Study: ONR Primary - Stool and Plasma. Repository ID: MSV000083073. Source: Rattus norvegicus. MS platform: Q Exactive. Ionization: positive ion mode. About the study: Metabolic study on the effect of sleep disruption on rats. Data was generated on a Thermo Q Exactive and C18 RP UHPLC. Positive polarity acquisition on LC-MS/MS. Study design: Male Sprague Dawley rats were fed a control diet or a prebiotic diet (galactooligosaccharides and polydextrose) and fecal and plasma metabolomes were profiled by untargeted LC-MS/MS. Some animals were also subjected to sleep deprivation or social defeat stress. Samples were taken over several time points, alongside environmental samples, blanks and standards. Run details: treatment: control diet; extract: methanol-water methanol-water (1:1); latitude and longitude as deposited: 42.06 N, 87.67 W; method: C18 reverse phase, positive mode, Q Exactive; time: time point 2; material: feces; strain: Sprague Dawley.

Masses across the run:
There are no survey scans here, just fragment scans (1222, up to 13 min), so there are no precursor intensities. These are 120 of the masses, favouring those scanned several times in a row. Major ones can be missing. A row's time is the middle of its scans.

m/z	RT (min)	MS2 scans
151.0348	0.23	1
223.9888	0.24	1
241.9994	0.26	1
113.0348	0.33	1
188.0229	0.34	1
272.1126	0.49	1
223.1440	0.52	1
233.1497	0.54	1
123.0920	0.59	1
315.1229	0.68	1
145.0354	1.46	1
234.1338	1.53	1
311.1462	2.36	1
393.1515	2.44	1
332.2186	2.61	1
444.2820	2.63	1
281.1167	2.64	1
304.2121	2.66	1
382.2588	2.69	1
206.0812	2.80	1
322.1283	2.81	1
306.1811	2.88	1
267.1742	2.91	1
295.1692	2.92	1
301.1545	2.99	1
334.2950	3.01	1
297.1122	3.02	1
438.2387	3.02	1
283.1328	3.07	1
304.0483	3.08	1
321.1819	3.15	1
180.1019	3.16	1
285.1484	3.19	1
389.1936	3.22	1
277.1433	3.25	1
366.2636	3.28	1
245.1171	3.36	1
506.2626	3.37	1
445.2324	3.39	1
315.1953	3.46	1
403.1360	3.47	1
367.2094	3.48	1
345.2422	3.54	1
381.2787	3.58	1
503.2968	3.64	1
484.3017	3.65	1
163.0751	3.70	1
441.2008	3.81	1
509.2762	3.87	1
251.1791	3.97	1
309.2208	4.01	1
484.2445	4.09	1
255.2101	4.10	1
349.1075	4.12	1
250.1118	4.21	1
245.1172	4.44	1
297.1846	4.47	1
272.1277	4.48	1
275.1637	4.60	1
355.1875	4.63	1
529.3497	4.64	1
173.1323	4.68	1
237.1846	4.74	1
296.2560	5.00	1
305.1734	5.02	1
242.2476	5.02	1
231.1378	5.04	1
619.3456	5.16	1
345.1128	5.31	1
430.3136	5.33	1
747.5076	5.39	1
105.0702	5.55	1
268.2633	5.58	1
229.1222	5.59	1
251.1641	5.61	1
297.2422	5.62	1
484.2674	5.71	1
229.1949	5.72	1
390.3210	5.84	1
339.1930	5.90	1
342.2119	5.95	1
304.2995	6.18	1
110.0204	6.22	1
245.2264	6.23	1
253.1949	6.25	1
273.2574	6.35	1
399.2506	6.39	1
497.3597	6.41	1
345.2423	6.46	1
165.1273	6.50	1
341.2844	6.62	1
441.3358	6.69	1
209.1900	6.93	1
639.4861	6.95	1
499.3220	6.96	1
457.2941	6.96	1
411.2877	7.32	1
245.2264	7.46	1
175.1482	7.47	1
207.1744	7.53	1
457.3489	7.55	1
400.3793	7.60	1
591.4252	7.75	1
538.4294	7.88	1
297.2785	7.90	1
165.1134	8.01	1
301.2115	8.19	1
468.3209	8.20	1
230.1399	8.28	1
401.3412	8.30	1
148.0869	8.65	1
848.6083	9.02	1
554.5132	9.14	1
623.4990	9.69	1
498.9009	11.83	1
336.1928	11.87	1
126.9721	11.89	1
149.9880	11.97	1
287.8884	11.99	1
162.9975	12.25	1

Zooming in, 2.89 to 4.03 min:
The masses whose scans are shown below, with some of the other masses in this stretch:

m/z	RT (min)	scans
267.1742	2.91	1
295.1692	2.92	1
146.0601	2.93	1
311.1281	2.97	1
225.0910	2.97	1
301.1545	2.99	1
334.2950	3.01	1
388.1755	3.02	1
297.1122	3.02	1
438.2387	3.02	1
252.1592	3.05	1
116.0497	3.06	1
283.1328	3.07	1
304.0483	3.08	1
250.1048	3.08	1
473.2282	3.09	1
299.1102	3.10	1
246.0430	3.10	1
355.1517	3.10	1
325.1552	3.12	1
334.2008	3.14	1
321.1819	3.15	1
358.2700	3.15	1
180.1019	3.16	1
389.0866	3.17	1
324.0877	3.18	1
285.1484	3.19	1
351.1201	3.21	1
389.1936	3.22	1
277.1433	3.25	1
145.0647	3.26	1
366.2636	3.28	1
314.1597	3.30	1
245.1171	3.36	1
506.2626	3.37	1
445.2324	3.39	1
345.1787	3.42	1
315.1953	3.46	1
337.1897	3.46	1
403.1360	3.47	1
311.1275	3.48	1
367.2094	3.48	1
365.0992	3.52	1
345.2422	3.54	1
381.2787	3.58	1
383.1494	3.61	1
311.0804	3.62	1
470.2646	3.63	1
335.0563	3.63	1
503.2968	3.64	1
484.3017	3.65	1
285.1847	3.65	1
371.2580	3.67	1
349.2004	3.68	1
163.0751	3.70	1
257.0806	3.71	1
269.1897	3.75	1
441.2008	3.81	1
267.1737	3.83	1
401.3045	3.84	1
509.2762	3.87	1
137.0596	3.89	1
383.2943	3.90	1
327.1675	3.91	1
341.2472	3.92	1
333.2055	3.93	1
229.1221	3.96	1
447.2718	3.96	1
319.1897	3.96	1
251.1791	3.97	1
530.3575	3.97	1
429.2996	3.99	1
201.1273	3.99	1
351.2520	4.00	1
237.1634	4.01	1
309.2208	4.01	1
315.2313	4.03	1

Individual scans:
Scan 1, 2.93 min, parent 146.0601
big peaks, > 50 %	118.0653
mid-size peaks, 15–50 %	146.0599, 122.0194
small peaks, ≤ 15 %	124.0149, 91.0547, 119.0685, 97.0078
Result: Ion formula C9H8NO+; adduct and structure open. Estimated probability 1.00. Class: Indoles and derivatives.
Assigned peaks:
  m/z 146.0599 precursor
  m/z 118.0653 C8H8N+ (loss of CO)
  m/z 91.0547 C7H7+ (loss of C2HNO)

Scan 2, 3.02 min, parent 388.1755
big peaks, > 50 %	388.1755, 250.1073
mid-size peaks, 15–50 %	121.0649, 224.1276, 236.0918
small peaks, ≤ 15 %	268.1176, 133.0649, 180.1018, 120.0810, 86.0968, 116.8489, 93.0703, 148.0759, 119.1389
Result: Ion formula C21H26NO6+; adduct and structure open. Estimated probability 0.90.
Assigned peaks:
  m/z 388.1755 precursor
  m/z 268.1176 C13H18NO5+
  m/z 250.1073 C13H16NO4+
  m/z 236.0918 C12H14NO4+
  m/z 224.1276 C12H18NO3+
  m/z 180.1018 C10H14NO2+
  m/z 148.0759 C9H10NO+
  m/z 133.0649 C9H9O+
  m/z 121.0649 C8H9O+
  m/z 120.0810 C8H10N+
  m/z 93.0703 C7H9+
  m/z 86.0968 C5H12N+

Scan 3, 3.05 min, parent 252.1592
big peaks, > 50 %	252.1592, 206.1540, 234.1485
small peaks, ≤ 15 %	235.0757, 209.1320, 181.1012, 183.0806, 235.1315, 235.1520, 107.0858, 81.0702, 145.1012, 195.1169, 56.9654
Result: Likely formula C14H21NO3 ([M+H]+, ion C14H22NO3+). Estimated probability 0.89.
Assigned peaks:
  m/z 252.1592 precursor
  m/z 234.1485 C14H20NO2+ (loss of H2O)
  m/z 206.1540 C13H20NO+ (loss of CH2O2)
  m/z 181.1012 C14H13+
  m/z 145.1012 C11H13+
  m/z 107.0858 C8H11+
  m/z 81.0702 C6H9+
Structure candidates for C14H21NO3 [M+H]+, most likely first:
  0.10 CC(C)CC(NCCc1ccc(O)cc1)C(=O)O
  0.06 8-(5-hydroxy-6-methyl-2-pyridinyl)octanoic acid, Cc1nc(CCCCCCCC(=O)O)ccc1O
  0.05 2-[(2-hydroxy-2-phenylethyl)amino]-4-methylpentanoic acid, CC(C)CC(NCC(O)c1ccccc1)C(=O)O
  0.79 none of these

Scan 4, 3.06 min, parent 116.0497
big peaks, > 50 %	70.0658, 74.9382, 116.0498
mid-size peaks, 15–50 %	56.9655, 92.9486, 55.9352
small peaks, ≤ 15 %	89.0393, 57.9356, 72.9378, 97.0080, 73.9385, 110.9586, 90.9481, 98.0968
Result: Best ion formula, uncertain: C8H6N+. Possibly formed in the source. Some main peaks are unassigned, so the spectrum may be mixed.

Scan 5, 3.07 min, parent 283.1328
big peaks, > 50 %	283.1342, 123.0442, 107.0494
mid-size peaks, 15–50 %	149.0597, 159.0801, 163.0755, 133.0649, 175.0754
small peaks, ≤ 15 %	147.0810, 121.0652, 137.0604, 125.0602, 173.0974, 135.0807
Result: Ion formula C18H19O3+; adduct and structure open. Estimated probability 0.99.
Assigned peaks:
  m/z 283.1342 precursor
  m/z 175.0754 C11H11O2+
  m/z 173.0974 C12H13O+
  m/z 163.0755 C10H11O2+
  m/z 159.0801 C11H11O+
  m/z 149.0597 C9H9O2+
  m/z 147.0810 C10H11O+
  m/z 137.0604 C8H9O2+
  m/z 135.0807 C9H11O+
  m/z 133.0649 C9H9O+
  m/z 125.0602 C7H9O2+
  m/z 123.0442 C7H7O2+
  m/z 121.0652 C8H9O+
  m/z 107.0494 C7H7O+

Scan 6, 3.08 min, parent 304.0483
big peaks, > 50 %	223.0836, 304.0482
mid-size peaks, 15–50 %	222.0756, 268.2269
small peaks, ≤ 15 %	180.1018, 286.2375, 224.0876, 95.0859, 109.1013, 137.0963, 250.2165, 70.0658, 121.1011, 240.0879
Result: Low-mass fragments fit 137.0963 C9H13O+, 109.1013 C8H13+, 95.0859 C7H11+.

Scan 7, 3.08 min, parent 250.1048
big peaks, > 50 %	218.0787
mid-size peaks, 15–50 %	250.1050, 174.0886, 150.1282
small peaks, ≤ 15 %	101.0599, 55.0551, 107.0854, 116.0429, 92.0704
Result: Likely formula C11H17NO4 ([M+Na]+, ion C11H17NNaO4+). Estimated probability 0.97.
Assigned peaks:
  m/z 250.1050 precursor
  m/z 218.0787 C10H13NNaO3+ (loss of CH4O)
  m/z 174.0886 C9H13NNaO+ (loss of C2H4O3)
  m/z 107.0854 C8H11+
  m/z 101.0599 C5H9O2+
  m/z 92.0704 C3H10NO2+
  m/z 55.0551 C4H7+

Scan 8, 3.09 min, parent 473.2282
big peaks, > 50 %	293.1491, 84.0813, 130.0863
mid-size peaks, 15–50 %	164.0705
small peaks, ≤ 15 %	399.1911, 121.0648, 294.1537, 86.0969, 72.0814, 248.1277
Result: Low-mass fragments fit 130.0863 C6H12NO2+, 121.0648 C8H9O+, 84.0813 C5H10N+.

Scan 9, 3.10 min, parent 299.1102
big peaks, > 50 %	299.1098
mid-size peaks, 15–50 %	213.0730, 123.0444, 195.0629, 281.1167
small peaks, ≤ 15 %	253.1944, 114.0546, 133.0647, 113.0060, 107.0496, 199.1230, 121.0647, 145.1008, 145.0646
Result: Low-mass fragments fit 145.0646 C10H9O+, 133.0647 C9H9O+, 123.0444 C7H7O2+, 121.0647 C8H9O+, 114.0546 C5H8NO2+, 107.0496 C7H7O+.

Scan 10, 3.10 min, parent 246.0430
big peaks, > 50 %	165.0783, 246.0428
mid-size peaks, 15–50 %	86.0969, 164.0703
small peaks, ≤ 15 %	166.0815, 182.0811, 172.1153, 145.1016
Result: Formula candidates: C9H12NO5S+, score 0.79. The first would be C9H11NO5S as [M+H]+. Assuming C9H12NO5S+: fragments: 182.0811 C9H12NO3+, 164.0703 C9H10NO2+.

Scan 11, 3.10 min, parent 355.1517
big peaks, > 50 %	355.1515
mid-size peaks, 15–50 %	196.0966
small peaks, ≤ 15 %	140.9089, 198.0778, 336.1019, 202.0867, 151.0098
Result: Ion formula C19H24NaO5+; adduct and structure open. This ion alone may not settle the call.

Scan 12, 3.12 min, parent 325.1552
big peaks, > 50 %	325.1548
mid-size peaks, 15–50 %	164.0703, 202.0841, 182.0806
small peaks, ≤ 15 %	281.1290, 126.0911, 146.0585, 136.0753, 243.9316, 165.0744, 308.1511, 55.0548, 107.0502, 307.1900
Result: Best ion formula, uncertain: C19H21N2O3+. A better scan would help confirm this. Estimated probability 0.72.
Assigned peaks:
  m/z 325.1548 precursor
  m/z 281.1290 C17H17N2O2+ (loss of C2H4O)
  m/z 182.0806 C9H12NO3+
  m/z 164.0703 C9H10NO2+
  m/z 136.0753 C8H10NO+
  m/z 126.0911 C7H12NO+
  m/z 107.0502 C7H7O+
  m/z 55.0548 C4H7+
Structure candidates for C19H20N2O3 [M+H]+, most likely first:
  0.41 O=C(CCc1ccc(O)cc1)NCCc1c[nH]c2ccc(O)cc12
  0.59 none of these

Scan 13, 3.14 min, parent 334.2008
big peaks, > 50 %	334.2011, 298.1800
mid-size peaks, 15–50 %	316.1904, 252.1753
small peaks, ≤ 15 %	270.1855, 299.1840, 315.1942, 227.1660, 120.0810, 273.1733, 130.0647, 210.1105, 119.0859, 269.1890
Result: Likely formula C19H27NO4 ([M+H]+, ion C19H28NO4+). Estimated probability 0.79.
Assigned peaks:
  m/z 334.2011 precursor
  m/z 316.1904 C19H26NO3+ (loss of H2O)
  m/z 298.1800 C19H24NO2+ (loss of 2 H2O)
  m/z 270.1855 C18H24NO+ (loss of CH2O2 + H2O)
  m/z 252.1753 C18H22N+
  m/z 120.0810 C8H10N+
Structure candidates for C19H27NO4 [M+H]+, most likely first:
  0.31 Drotebanol, COc1ccc2c(c1OC)C13CCN(C)C(C2)C1(O)CCC(O)C3
  0.69 none of these

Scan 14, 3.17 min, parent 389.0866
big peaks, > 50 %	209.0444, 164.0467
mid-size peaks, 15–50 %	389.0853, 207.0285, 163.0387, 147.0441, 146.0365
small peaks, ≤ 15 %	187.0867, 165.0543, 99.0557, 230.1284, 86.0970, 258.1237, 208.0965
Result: Likely formula C19H16O9 ([M+H]+, ion C19H17O9+). Estimated probability 0.97. Class: Coumarinolignans.
Assigned peaks:
  m/z 389.0853 precursor
  m/z 209.0444 C10H9O5+
  m/z 207.0285 C10H7O5+
  m/z 165.0543 C9H9O3+
  m/z 164.0467 C9H8O3+•
  m/z 163.0387 C9H7O3+
  m/z 147.0441 C9H7O2+
  m/z 146.0365 C9H6O2+•
Structure candidates for C19H16O9 [M+H]+, most likely first:
  0.09 COc1cc2ccc(=O)oc2c2c1OC(CO)C(c1cc(O)c(O)c(O)c1)O2 (in silico)
  0.06 COc1cc2ccc(=O)oc2c2c1OC(c1cc(O)c(O)c(O)c1)C(CO)O2 (in silico)
  0.85 none of these

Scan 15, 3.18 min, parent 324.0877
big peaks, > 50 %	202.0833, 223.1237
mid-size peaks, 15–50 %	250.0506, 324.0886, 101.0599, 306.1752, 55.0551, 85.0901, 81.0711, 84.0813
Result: Low-mass fragments fit 101.0599 C5H9O2+, 84.0813 C5H10N+.

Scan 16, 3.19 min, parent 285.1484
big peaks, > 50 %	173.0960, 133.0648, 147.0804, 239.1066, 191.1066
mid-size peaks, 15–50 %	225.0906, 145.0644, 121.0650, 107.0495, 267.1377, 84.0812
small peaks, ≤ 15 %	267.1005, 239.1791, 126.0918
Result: Precursor ion composition C18H21O3+; no structure assigned.
Assigned peaks:
  m/z 267.1377 C18H19O2+ (loss of H2O)
  m/z 239.1066 C16H15O2+ (loss of C2H6O)
  m/z 225.0906 C15H13O2+ (loss of C3H8O)
  m/z 191.1066 C12H15O2+ (loss of C6H6O)
  m/z 173.0960 C12H13O+
  m/z 147.0804 C10H11O+
  m/z 145.0644 C10H9O+
  m/z 133.0648 C9H9O+
  m/z 121.0650 C8H9O+
  m/z 107.0495 C7H7O+

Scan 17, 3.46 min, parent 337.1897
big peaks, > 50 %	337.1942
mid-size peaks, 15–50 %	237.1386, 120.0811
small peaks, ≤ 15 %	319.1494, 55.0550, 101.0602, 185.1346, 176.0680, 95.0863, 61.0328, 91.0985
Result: Low-mass fragments fit 120.0811 C8H10N+, 101.0602 C5H9O2+, 95.0863 C7H11+.

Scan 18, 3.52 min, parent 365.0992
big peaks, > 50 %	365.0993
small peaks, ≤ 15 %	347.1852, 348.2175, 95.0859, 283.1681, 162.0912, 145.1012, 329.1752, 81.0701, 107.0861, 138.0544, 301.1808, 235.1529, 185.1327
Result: Best ion formula, uncertain: C19H18NaO6+. This ion alone may not settle the call.

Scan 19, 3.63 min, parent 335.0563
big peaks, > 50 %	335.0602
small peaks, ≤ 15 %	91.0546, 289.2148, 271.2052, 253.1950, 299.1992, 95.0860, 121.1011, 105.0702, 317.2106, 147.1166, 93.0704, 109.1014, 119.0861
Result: Low-mass fragments fit 121.1011 C9H13+, 119.0861 C9H11+, 109.1014 C8H13+, 105.0702 C8H9+, 95.0860 C7H11+, 93.0704 C7H9+, 91.0546 C7H7+.

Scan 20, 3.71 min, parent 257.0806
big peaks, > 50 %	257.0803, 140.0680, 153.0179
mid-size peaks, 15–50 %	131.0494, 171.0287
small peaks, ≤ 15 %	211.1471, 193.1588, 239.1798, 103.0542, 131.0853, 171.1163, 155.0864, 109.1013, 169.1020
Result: Likely formula C15H12O4 ([M+H]+, ion C15H13O4+).

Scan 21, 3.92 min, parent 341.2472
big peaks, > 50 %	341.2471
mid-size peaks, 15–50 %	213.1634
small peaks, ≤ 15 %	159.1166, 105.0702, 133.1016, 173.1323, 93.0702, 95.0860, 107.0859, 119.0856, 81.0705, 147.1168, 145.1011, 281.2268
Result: Likely formula C23H36O4 ([M+H-2H2O]+, ion C23H33O2+). Estimated probability 0.89. Class: Steroids and steroid derivatives.
Assigned peaks:
  m/z 341.2471 precursor
  m/z 281.2268 C21H29+ (loss of C2H4O2)
  m/z 213.1634 C16H21+
  m/z 173.1323 C13H17+
  m/z 159.1166 C12H15+
  m/z 147.1168 C11H15+
  m/z 145.1011 C11H13+
  m/z 133.1016 C10H13+
  m/z 119.0856 C9H11+
  m/z 107.0859 C8H11+
  m/z 105.0702 C8H9+
  m/z 95.0860 C7H11+
  m/z 93.0702 C7H9+
  m/z 81.0705 C6H9+
Structure candidates for C23H36O4 [M+H-2H2O]+, most likely first:
  0.08 CC(CC(=O)O)C1CCC2C3C=CC4CC(O)CCC4(C)C3CC(O)C12C
  0.05 CC(CC(=O)O)C1C=CC2C3C(O)CC4CC(O)CCC4(C)C3CCC12C (in silico)
  0.87 none of these

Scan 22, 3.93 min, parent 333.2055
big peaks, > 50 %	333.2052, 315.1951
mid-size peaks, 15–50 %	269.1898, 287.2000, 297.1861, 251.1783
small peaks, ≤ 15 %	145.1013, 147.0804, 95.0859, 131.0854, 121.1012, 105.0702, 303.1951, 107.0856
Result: Likely formula C20H28O4 ([M+H]+, ion C20H29O4+). Estimated probability 0.84.
Assigned peaks:
  m/z 333.2052 precursor
  m/z 315.1951 C20H27O3+ (loss of H2O)
  m/z 303.1951 C19H27O3+ (loss of CH2O)
  m/z 297.1861 C20H25O2+ (loss of 2 H2O)
  m/z 269.1898 C19H25O+ (loss of CH2O2 + H2O)
  m/z 147.0804 C10H11O+
  m/z 145.1013 C11H13+
  m/z 131.0854 C10H11+
  m/z 121.1012 C9H13+
  m/z 107.0856 C8H11+
  m/z 105.0702 C8H9+
  m/z 95.0859 C7H11+

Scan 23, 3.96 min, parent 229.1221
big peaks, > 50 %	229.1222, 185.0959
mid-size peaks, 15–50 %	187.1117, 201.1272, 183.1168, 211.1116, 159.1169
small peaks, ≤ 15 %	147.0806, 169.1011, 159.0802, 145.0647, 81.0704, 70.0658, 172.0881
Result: Losses from the precursor: H2O to 211.1116, CO to 201.1272, C2H2O to 187.1117, CH2O2 to 183.1168. Low-mass fragments fit 169.1011 C13H13+, 159.1169 C12H15+, 81.0704 C6H9+.

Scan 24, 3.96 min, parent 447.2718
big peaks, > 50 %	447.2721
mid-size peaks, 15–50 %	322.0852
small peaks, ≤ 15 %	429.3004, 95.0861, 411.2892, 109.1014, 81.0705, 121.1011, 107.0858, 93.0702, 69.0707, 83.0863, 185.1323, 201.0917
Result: Best ion formula, uncertain: C24H40NaO6+. A better scan would help confirm this. Estimated probability 0.73.
Assigned peaks:
  m/z 447.2721 precursor
  m/z 201.0917 C13H13O2+
  m/z 185.1323 C14H17+
  m/z 121.1011 C9H13+
  m/z 109.1014 C8H13+
  m/z 107.0858 C8H11+
  m/z 95.0861 C7H11+
  m/z 93.0702 C7H9+
  m/z 83.0863 C6H11+
  m/z 81.0705 C6H9+
  m/z 69.0707 C5H9+

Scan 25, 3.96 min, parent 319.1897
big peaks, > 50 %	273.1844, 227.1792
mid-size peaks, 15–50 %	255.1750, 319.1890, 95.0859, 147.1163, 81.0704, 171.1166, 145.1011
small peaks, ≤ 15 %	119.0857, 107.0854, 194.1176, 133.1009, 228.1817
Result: Likely formula C19H26O4 ([M+H]+, ion C19H27O4+). Estimated probability 0.93.
Assigned peaks:
  m/z 319.1890 precursor
  m/z 255.1750 C18H23O+ (loss of CH2O2 + H2O)
  m/z 227.1792 C17H23+ (loss of C2H4O4)
  m/z 171.1166 C13H15+
  m/z 147.1163 C11H15+
  m/z 145.1011 C11H13+
  m/z 133.1009 C10H13+
  m/z 119.0857 C9H11+
  m/z 107.0854 C8H11+
  m/z 95.0859 C7H11+
  m/z 81.0704 C6H9+

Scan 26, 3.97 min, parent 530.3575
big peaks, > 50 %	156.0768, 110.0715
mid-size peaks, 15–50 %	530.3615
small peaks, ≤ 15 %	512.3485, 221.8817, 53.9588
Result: Likely His-CDCA, CC(CCC(=O)NC(Cc1cnc[nH]1)C(=O)O)C1CCC2C3C(O)CC4CC(O)CCC4(C)C3CCC12C or a close isomer (C30H47N3O5, [M+H]+). Estimated probability 0.83. Class: Steroids and steroid derivatives.
Assigned peaks:
  m/z 530.3615 precursor
  m/z 512.3485 C30H46N3O4+ (loss of H2O)
  m/z 156.0768 C6H10N3O2+
  m/z 110.0715 C5H8N3+

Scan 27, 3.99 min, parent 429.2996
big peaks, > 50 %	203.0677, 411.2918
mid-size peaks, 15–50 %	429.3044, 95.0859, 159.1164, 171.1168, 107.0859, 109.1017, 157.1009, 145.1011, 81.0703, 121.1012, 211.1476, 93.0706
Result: Ion formula C27H41O4+; adduct and structure open. Estimated probability 0.99.
Assigned peaks:
  m/z 429.3044 precursor
  m/z 211.1476 C16H19+
  m/z 171.1168 C13H15+
  m/z 159.1164 C12H15+
  m/z 157.1009 C12H13+
  m/z 145.1011 C11H13+
  m/z 121.1012 C9H13+
  m/z 109.1017 C8H13+
  m/z 107.0859 C8H11+
  m/z 95.0859 C7H11+
  m/z 93.0706 C7H9+
  m/z 81.0703 C6H9+

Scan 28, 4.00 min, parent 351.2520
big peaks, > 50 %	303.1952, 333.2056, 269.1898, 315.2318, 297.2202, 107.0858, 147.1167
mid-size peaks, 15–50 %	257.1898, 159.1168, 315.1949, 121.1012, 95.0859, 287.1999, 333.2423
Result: Best ion formula, uncertain: C21H35O4+. Estimated probability 0.57.
Assigned peaks:
  m/z 333.2423 C21H33O3+ (loss of H2O)
  m/z 315.2318 C21H31O2+ (loss of 2 H2O)
  m/z 303.1952 C19H27O3+
  m/z 269.1898 C19H25O+
  m/z 257.1898 C18H25O+
  m/z 159.1168 C12H15+
  m/z 147.1167 C11H15+
  m/z 121.1012 C9H13+
  m/z 107.0858 C8H11+
  m/z 95.0859 C7H11+
Structure candidates for C21H34O4 [M+H]+, most likely first:
  0.13 3alpha,20alpha,21-Trihydroxy-5beta-pregnane-11-one, CC12CC(=O)C3C(CCC4CC(O)CCC43C)C1CCC2C(O)CO
  0.06 Pregnanetriolone, CC(O)C1(O)CCC2C3CCC4CC(O)CCC4(C)C3C(=O)CC21C
  0.81 none of these

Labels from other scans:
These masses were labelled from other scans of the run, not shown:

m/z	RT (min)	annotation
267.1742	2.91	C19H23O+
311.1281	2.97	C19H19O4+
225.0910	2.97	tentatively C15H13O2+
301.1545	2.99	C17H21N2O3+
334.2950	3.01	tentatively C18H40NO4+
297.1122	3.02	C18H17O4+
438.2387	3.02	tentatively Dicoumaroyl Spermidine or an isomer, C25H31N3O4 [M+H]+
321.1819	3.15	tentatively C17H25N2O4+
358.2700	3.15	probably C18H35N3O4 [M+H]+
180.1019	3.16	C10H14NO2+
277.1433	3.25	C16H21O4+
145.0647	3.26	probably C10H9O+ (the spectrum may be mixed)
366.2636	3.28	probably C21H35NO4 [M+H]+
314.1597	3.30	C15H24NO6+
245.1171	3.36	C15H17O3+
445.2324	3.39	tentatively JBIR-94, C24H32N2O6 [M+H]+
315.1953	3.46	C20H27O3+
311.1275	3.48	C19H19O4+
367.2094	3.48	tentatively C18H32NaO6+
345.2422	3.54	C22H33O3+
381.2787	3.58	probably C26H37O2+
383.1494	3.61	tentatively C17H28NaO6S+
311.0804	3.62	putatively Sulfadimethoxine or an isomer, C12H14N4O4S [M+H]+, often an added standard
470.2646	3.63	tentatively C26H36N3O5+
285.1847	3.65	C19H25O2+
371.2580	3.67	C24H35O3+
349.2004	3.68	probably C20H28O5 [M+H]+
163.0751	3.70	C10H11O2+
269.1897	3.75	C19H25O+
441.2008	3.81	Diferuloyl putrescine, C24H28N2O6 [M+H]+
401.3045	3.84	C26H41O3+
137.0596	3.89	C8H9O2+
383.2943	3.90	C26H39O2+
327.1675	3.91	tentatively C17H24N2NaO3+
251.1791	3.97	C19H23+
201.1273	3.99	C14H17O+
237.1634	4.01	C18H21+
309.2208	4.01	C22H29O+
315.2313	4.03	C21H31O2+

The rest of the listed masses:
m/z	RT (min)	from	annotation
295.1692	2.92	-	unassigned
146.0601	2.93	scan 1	C9H8NO+
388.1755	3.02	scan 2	C21H26NO6+
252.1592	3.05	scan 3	probably C14H21NO3 [M+H]+
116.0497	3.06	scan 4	tentatively C8H6N+ (the spectrum may be mixed)
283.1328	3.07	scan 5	C18H19O3+
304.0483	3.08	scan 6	unassigned
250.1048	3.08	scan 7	probably C11H17NO4 [M+Na]+
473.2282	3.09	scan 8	unassigned
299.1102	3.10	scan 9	unassigned
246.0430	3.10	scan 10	unassigned
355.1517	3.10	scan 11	probably C19H24NaO5+
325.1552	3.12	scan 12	tentatively C19H21N2O3+
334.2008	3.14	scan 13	probably C19H27NO4 [M+H]+
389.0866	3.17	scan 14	probably C19H16O9 [M+H]+
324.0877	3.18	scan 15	unassigned
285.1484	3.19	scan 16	C18H21O3+
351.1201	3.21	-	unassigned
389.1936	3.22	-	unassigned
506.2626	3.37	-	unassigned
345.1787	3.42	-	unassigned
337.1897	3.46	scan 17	unassigned
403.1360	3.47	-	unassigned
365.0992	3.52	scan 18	tentatively C19H18NaO6+
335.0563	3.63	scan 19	unassigned
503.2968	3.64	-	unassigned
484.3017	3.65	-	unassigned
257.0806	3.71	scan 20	probably C15H12O4 [M+H]+
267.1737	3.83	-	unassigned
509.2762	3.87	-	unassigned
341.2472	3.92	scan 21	probably C23H36O4 [M+H-2H2O]+
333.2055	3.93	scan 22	probably C20H28O4 [M+H]+
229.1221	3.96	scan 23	unassigned
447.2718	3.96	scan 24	tentatively C24H40NaO6+
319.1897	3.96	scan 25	probably C19H26O4 [M+H]+
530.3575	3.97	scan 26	likely His-CDCA or an isomer, C30H47N3O5 [M+H]+
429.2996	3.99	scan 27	C27H41O4+
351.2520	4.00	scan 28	tentatively C21H35O4+